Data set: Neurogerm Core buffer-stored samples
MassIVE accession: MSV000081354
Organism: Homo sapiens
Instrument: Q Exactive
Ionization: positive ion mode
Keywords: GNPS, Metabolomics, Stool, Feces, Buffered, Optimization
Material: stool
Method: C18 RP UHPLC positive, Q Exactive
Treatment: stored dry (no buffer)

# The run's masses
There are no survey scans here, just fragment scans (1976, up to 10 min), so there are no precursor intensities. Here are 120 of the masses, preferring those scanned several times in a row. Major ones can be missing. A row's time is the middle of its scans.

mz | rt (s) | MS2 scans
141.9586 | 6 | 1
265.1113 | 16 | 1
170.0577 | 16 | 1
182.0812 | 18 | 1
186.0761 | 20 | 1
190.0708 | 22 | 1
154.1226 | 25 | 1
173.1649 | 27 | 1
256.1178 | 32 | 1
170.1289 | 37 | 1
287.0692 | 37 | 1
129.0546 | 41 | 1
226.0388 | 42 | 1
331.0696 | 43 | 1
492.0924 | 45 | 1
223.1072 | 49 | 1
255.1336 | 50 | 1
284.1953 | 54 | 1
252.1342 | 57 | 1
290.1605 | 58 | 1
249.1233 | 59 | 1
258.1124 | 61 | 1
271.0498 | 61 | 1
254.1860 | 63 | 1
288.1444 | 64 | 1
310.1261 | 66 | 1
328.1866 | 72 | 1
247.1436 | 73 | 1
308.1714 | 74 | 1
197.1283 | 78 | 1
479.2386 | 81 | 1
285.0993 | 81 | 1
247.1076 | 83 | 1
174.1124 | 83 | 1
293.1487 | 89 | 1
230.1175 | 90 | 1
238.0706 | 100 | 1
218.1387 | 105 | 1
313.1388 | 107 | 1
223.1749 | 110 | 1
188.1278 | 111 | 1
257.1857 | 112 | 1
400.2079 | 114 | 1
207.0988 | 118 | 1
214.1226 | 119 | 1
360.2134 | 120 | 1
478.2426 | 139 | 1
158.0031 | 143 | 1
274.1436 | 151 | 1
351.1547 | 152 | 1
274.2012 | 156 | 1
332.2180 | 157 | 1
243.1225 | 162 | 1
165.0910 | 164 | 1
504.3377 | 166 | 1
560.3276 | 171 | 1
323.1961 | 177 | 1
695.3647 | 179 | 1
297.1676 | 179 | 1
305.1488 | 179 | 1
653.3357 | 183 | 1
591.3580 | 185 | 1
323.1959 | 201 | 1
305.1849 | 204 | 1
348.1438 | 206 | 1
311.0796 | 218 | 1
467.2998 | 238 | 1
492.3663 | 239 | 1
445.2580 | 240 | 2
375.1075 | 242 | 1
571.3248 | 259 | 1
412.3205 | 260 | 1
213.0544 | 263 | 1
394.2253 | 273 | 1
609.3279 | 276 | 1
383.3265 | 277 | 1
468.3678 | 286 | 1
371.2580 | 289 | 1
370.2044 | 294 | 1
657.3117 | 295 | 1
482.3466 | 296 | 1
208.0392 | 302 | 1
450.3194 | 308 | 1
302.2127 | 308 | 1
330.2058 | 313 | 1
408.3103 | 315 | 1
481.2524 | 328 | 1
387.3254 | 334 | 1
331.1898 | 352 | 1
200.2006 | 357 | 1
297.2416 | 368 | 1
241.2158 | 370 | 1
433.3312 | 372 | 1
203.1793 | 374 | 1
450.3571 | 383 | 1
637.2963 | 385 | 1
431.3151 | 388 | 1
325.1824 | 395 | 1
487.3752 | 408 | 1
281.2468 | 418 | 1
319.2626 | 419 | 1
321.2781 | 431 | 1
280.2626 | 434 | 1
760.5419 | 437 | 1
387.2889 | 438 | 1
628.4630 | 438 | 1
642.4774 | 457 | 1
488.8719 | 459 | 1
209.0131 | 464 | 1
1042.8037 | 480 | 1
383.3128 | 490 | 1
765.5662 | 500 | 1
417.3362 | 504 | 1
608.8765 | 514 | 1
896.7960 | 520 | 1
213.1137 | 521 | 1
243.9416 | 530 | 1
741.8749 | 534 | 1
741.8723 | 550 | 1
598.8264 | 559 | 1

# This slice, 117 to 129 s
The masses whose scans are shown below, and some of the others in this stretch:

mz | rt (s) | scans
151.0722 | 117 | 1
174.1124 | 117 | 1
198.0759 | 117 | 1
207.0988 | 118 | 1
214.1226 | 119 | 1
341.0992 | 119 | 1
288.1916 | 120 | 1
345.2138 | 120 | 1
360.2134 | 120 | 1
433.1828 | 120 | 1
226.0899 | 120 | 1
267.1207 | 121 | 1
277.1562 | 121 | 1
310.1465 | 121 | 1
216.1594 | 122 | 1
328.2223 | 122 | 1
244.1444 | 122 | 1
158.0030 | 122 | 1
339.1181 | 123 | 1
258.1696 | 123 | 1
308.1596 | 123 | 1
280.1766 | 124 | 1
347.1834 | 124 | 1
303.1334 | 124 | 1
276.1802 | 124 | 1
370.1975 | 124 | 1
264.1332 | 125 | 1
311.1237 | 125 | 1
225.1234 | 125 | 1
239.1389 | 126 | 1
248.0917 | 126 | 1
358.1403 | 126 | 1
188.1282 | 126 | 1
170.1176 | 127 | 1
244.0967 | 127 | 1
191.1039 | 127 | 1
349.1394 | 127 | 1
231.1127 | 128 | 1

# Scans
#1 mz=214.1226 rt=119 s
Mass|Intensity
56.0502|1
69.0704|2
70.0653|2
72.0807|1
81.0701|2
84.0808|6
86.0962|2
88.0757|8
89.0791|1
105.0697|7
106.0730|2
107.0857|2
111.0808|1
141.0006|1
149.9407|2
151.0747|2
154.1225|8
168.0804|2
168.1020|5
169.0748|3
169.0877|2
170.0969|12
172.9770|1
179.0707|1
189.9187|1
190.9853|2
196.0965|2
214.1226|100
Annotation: C14H16NO+; most likely C14H15NO as [M+H]+. No structure assigned. Confidence 0.82.
Ranked candidates for C14H15NO [M+H]+:
2-(N-phenylanilino)ethanol, OCCN(c1ccccc1)c1ccccc1 0.12
C=CN(CCO)c1ccc2ccccc2c1 (in silico) 0.05
not listed 0.83
Assigned peaks:
214.1226: C14H16NO+ (precursor)
170.0969: C12H12N+
169.0877: C12H11N+•
168.0804: C12H10N+
111.0808: C7H11O+
107.0857: C8H11+
105.0697: C8H9+
88.0757: C4H10NO+
84.0808: C5H10N+
81.0701: C6H9+
72.0807: C4H10N+
70.0653: C4H8N+
69.0704: C5H9+
56.0502: C3H6N+

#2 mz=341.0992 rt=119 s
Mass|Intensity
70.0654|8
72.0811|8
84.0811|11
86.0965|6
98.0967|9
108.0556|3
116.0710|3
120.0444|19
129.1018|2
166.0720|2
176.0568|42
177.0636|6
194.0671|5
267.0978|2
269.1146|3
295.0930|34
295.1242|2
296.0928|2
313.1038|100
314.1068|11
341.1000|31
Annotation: C15H13N6O4+; most likely C15H12N6O4 as [M+H]+. No structure assigned. Confidence 0.76. Likely class: Pteridines and derivatives.
Ranked candidates for C15H12N6O4 [M+H]+:
Nc1nc2ncc(CN(C=O)c3ccc(C(=O)O)cc3)nc2c(=O)[nH]1 0.44
Nc1nc2ncc(CNc3ccc(C(=O)C(=O)O)cc3)nc2c(=O)[nH]1 0.12
Nc1nc2ncc(CNc3ccc(C(=O)OC=O)cc3)nc2c(=O)[nH]1 (in silico) 0.03
not listed 0.41
Assigned peaks:
341.1000: C15H13N6O4+ (precursor)
313.1038: C14H13N6O3+
295.0930: C14H11N6O2+
194.0671: C7H8N5O2+
176.0568: C7H6N5O+
120.0444: C7H6NO+

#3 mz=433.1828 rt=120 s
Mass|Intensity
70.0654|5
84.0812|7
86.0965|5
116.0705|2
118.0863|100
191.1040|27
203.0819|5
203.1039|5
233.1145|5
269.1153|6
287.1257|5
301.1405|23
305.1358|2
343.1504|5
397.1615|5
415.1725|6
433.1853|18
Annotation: Mass differences fit C5H8O4 to 301.1405. Small ions: 118.0863 C5H12NO2+, 86.0965 C5H12N+, 84.0812 C5H10N+. No formula scored well. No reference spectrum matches.

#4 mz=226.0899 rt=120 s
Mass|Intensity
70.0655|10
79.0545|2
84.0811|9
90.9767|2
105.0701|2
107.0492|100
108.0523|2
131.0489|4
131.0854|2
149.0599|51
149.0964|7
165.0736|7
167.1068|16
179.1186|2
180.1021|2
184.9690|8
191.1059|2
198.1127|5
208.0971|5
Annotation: C11H16NO2S+; most likely C11H15NO2S as [M+H]+. No structure assigned. Confidence 0.90.
Ranked candidates for C11H15NO2S [M+H]+:
3-(2-aminoethylsulfanyl)-3-phenylpropanoic acid, NCCSC(CC(=O)O)c1ccccc1 0.17
O=C(O)C(Cc1ccccc1)NCCS 0.12
not listed 0.71
Assigned peaks:
167.1068: C10H15O2+
165.0736: C10H13S+
149.0964: C10H13O+
149.0599: C9H9O2+
131.0489: C9H7O+
107.0492: C7H7O+
84.0811: C5H10N+
70.0655: C4H8N+

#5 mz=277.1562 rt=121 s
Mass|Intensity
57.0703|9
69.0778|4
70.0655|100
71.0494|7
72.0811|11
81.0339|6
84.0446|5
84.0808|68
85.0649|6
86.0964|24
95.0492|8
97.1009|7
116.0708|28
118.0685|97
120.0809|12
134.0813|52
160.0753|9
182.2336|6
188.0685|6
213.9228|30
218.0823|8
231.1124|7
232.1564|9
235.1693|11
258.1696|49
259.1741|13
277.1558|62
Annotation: Small ions: 134.0813 C5H12NO3+, 120.0809 C8H10N+, 116.0708 C5H10NO2+, 97.1009 C7H13+, 95.0492 C6H7O+, 86.0964 C5H12N+, 85.0649 C5H9O+, 84.0808 C5H10N+, 81.0339 C5H5O+, 72.0811 C4H10N+, 71.0494 C4H7O+, 70.0655 C4H8N+, 57.0703 C4H9+. Commonly read as 86.0964 (leucine or isoleucine immonium), 84.0808 (lysine or pipecolate immonium), 70.0655 (proline immonium), though other structures fit. No formula scored well. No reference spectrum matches.

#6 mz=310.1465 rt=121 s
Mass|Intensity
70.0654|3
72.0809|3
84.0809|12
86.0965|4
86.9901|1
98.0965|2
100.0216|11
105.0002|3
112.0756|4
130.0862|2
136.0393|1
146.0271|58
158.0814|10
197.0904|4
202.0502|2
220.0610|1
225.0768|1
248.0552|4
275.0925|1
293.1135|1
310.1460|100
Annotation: Best ion formula, uncertain: C16H24NO3S+. Confidence 0.59.
Ranked candidates for C16H23NO3S [M+H]+:
CCC(C)(C)c1ccc(OCC2NC(C(=O)O)CS2)cc1 0.15
Cc1ccc(C(C)(C)C)c(OCC2NC(C(=O)O)CS2)c1 0.04
not listed 0.81
Assigned peaks:
310.1460: C16H24NO3S+ (precursor)
158.0814: C7H12NO3+
146.0271: C5H8NO2S+
130.0862: C6H12NO2+
112.0756: C6H10NO+
105.0002: C3H5O2S+
100.0216: C4H6NS+
98.0965: C6H12N+
86.0965: C5H12N+
84.0809: C5H10N+
72.0809: C4H10N+
70.0654: C4H8N+

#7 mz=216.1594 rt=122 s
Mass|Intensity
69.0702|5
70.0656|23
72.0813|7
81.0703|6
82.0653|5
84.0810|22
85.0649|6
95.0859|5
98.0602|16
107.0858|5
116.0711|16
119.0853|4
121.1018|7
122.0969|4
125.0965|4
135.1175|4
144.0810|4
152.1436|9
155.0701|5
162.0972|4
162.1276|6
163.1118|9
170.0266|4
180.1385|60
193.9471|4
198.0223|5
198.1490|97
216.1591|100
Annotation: C11H22NO3+; most likely C11H21NO3 as [M+H]+. No structure assigned. Confidence 0.87.
Assigned peaks:
216.1591: C11H22NO3+ (precursor)
198.1490: C11H20NO2+
180.1385: C11H18NO+
163.1118: C11H15O+
162.1276: C11H16N+
152.1436: C10H18N+
135.1175: C10H15+
125.0965: C8H13O+
122.0969: C8H12N+
121.1018: C9H13+
119.0853: C9H11+
116.0711: C5H10NO2+
107.0858: C8H11+
98.0602: C5H8NO+
95.0859: C7H11+
85.0649: C5H9O+
84.0810: C5H10N+
82.0653: C5H8N+
81.0703: C6H9+
72.0813: C4H10N+
70.0656: C4H8N+
69.0702: C5H9+

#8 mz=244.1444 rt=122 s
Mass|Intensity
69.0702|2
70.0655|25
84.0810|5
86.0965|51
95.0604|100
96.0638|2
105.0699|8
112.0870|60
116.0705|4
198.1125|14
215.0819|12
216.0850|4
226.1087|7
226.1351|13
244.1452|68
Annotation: C14H18N3O+; most likely C14H17N3O as [M+H]+. No structure assigned. Confidence 0.95. Likely class: Fatty Acyls.
Assigned peaks:
244.1452: C14H18N3O+ (precursor)
112.0870: C5H10N3+
105.0699: C8H9+
95.0604: C5H7N2+
86.0965: C5H12N+
84.0810: C5H10N+
70.0655: C4H8N+

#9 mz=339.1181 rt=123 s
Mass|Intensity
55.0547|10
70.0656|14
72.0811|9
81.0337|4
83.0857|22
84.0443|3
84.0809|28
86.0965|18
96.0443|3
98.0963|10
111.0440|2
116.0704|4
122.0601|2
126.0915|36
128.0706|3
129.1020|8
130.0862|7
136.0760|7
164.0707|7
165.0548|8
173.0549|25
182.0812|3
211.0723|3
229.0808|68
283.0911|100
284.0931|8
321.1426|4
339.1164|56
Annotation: Candidate ion formulas, none certain: C15H19N2O7+ 0.63. The first would be C15H18N2O7 as [M+H]+. If C15H19N2O7+: fragments: 283.0911 C12H15N2O6+, 229.0808 C9H13N2O5+, 173.0549 C6H9N2O4+, 165.0548 C9H9O3+, 164.0707 C9H10NO2+, 136.0760 C8H10NO+, 130.0862 C6H12NO2+, 129.1020 C6H13N2O+, 126.0915 C7H12NO+, 116.0704 C5H10NO2+, 98.0963 C6H12N+, 86.0965 C5H12N+, 84.0809 C5H10N+, 83.0857 C6H11+, 72.0811 C4H10N+, 70.0656 C4H8N+, 55.0547 C4H7+. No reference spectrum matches.

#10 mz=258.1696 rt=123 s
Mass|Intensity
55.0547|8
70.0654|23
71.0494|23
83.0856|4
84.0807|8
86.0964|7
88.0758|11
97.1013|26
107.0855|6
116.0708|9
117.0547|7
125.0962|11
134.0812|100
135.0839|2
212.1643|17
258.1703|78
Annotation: Ion formula C13H24NO4+; adduct and structure open. Confidence 0.97.
Assigned peaks:
258.1703: C13H24NO4+ (precursor)
212.1643: C12H22NO2+
134.0812: C5H12NO3+
125.0962: C8H13O+
117.0547: C5H9O3+
116.0708: C5H10NO2+
107.0855: C8H11+
97.1013: C7H13+
88.0758: C4H10NO+
86.0964: C5H12N+
84.0807: C5H10N+
83.0856: C6H11+
71.0494: C4H7O+
70.0654: C4H8N+
55.0547: C4H7+

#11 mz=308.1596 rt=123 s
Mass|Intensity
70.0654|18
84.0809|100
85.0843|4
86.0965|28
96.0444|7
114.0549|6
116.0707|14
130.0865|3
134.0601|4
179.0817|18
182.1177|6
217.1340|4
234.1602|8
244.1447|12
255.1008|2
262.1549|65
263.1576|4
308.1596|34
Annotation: Ion formula C15H22N3O4+; adduct and structure open. Confidence 0.99.
Assigned peaks:
308.1596: C15H22N3O4+ (precursor)
262.1549: C14H20N3O2+
244.1447: C14H18N3O+
234.1602: C13H20N3O+
217.1340: C13H17N2O+
182.1177: C10H16NO2+
179.0817: C9H11N2O2+
116.0707: C5H10NO2+
114.0549: C5H8NO2+
96.0444: C5H6NO+
86.0965: C5H12N+
84.0809: C5H10N+
70.0654: C4H8N+

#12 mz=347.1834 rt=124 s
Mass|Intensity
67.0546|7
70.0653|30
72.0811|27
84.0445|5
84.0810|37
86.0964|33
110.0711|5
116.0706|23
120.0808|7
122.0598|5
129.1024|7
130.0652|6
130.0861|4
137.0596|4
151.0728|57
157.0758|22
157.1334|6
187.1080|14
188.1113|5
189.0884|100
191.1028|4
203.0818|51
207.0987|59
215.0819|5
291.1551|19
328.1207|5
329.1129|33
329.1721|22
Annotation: Mass differences fit H2O to 329.1721. Small ions: 157.0758 C10H9N2+, 130.0652 C9H8N+, 129.1024 C6H13N2O+, 120.0808 C8H10N+, 116.0706 C5H10NO2+, 86.0964 C5H12N+, 84.0810 C5H10N+, 72.0811 C4H10N+, 70.0653 C4H8N+, 67.0546 C5H7+. Commonly read as 86.0964 (leucine or isoleucine immonium), 84.0810 (lysine or pipecolate immonium), 70.0653 (proline immonium), though other structures fit. Candidate ion formulas, none certain: C16H23N6O3+ 0.25. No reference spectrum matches.

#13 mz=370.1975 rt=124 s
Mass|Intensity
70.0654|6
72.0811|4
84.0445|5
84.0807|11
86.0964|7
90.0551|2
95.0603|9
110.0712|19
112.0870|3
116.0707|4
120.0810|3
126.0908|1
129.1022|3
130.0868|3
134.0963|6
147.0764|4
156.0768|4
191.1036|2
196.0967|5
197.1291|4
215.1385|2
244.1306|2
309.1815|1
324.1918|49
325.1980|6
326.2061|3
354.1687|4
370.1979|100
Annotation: Best ion formula, uncertain: C17H28N3O6+. This ion alone may not settle the call. Confidence 0.75.
Assigned peaks:
370.1979: C17H28N3O6+ (precursor)
326.2061: C16H28N3O4+
324.1918: C16H26N3O4+
197.1291: C10H17N2O2+
196.0967: C10H14NO3+
156.0768: C6H10N3O2+
147.0764: C5H11N2O3+
134.0963: C9H12N+
130.0868: C6H12NO2+
129.1022: C6H13N2O+
120.0810: C8H10N+
116.0707: C5H10NO2+
112.0870: C5H10N3+
110.0712: C5H8N3+
95.0603: C5H7N2+
86.0964: C5H12N+
84.0807: C5H10N+
84.0445: C4H6NO+
72.0811: C4H10N+
70.0654: C4H8N+

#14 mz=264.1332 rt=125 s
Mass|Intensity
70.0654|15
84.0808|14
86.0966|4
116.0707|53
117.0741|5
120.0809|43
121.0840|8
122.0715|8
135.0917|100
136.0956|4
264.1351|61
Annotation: Best ion formula, uncertain: C13H18N3O3+. Confidence 0.59.
Assigned peaks:
264.1351: C13H18N3O3+ (precursor)
135.0917: C8H11N2+
122.0715: C6H8N3+
120.0809: C8H10N+
116.0707: C5H10NO2+
84.0808: C5H10N+
70.0654: C4H8N+

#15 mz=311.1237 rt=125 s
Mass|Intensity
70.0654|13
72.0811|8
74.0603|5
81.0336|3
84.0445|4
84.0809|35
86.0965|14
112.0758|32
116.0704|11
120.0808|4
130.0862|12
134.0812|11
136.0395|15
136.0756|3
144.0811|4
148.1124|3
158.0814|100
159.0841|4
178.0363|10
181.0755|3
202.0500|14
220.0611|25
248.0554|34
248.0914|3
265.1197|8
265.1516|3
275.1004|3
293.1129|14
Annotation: C14H19N2O6+; most likely C14H18N2O6 as [M+H]+. No structure assigned. Confidence 0.96.
Assigned peaks:
293.1129: C14H17N2O5+
265.1197: C13H17N2O4+
248.0554: C12H10NO5+
220.0611: C11H10NO4+
202.0500: C11H8NO3+
178.0363: C8H6N2O3+•
158.0814: C7H12NO3+
144.0811: C10H10N+
136.0395: C7H6NO2+
134.0812: C5H12NO3+
130.0862: C6H12NO2+
116.0704: C5H10NO2+
112.0758: C6H10NO+
86.0965: C5H12N+
84.0809: C5H10N+
84.0445: C4H6NO+
74.0603: C3H8NO+
72.0811: C4H10N+
70.0654: C4H8N+

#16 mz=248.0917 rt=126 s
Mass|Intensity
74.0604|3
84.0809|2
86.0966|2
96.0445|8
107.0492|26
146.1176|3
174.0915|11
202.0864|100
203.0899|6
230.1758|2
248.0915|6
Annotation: Best ion formula, uncertain: C13H14NO4+. Confidence 0.78.
Assigned peaks:
248.0915: C13H14NO4+ (precursor)
202.0864: C12H12NO2+
174.0915: C11H12NO+
107.0492: C7H7O+
96.0445: C5H6NO+

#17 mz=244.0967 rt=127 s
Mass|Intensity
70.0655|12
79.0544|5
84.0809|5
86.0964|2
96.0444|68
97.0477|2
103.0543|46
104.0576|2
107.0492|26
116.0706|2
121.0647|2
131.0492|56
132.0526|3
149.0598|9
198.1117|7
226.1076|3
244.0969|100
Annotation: Ion formula C14H14NO3+; adduct and structure open. Confidence 0.94. Likely class: Phenylpropanoic acids.
Assigned peaks:
244.0969: C14H14NO3+ (precursor)
149.0598: C9H9O2+
131.0492: C9H7O+
107.0492: C7H7O+
103.0543: C8H7+
96.0444: C5H6NO+
79.0544: C6H7+
70.0655: C4H8N+

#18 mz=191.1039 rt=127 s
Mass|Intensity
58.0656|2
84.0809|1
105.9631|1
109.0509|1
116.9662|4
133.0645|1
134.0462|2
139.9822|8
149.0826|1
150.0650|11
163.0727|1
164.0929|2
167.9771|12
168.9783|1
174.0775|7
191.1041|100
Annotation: C8H11N6+; most likely C8H10N6 as [M+H]+. No structure assigned.

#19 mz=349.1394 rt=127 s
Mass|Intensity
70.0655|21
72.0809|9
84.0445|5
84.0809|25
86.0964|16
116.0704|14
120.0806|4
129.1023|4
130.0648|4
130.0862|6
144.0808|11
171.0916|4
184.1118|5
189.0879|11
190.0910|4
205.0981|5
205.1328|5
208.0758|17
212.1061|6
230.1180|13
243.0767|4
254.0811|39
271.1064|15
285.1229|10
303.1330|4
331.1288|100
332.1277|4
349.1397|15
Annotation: Ion C17H21N2O6+; neutral C17H20N2O6, RDBE 9; structure open.
Assigned peaks:
349.1397: C17H21N2O6+ (precursor)
331.1288: C17H19N2O5+
285.1229: C16H17N2O3+
271.1064: C15H15N2O3+
254.0811: C15H12NO3+
243.0767: C13H11N2O3+
230.1180: C14H16NO2+
212.1061: C14H14NO+
208.0758: C14H10NO+
205.1328: C12H17N2O+
205.0981: C11H13N2O2+
189.0879: C7H13N2O4+
184.1118: C13H14N+
144.0808: C10H10N+
130.0862: C6H12NO2+
129.1023: C6H13N2O+
120.0806: C8H10N+
116.0704: C5H10NO2+
86.0964: C5H12N+
84.0809: C5H10N+
84.0445: C4H6NO+
72.0809: C4H10N+
70.0655: C4H8N+

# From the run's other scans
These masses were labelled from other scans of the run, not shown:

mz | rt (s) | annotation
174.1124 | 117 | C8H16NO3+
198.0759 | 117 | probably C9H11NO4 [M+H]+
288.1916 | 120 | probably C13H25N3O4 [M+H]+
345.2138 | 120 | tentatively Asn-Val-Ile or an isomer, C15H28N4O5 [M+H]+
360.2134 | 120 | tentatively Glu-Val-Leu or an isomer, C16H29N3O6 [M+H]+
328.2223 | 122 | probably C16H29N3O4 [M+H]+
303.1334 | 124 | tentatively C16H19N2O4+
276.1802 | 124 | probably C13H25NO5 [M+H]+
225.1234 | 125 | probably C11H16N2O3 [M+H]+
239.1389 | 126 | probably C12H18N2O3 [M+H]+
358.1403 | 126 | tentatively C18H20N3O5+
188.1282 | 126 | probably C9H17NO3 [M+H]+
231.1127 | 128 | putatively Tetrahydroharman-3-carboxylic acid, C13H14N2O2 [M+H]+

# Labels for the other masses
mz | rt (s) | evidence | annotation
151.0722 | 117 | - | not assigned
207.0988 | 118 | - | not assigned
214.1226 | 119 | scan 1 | probably C14H15NO [M+H]+
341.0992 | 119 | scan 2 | probably C15H12N6O4 [M+H]+
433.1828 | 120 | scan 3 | not assigned
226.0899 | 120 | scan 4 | probably C11H15NO2S [M+H]+
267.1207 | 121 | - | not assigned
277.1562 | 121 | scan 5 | not assigned
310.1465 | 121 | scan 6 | tentatively C16H24NO3S+
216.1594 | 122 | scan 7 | probably C11H21NO3 [M+H]+
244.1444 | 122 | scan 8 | probably C14H17N3O [M+H]+
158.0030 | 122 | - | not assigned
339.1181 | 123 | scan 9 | not assigned
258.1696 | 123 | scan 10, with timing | probably [M+H-H2O]+ of the molecule that gives 276.1802 (C13H25NO5)
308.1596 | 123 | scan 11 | C15H22N3O4+
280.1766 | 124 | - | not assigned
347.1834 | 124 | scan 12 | not assigned
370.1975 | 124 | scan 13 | tentatively C17H28N3O6+
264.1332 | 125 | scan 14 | tentatively C13H18N3O3+
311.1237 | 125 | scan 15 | probably C14H18N2O6 [M+H]+
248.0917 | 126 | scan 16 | tentatively C13H14NO4+
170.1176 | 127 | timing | probably [M+H-H2O]+ of the molecule that gives 188.1282 (C9H17NO3)
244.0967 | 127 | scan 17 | C14H14NO3+
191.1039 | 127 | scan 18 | probably C8H10N6 [M+H]+
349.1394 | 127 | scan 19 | C17H21N2O6+

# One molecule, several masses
- At 124 s, 2 masses probably come from one molecule, C13H25NO5: 276.1802 [M+H]+ and 258.1696 [M+H-H2O]+.
- At 126 s, 2 masses probably come from one molecule, C9H17NO3: 188.1282 [M+H]+ and 170.1176 [M+H-H2O]+.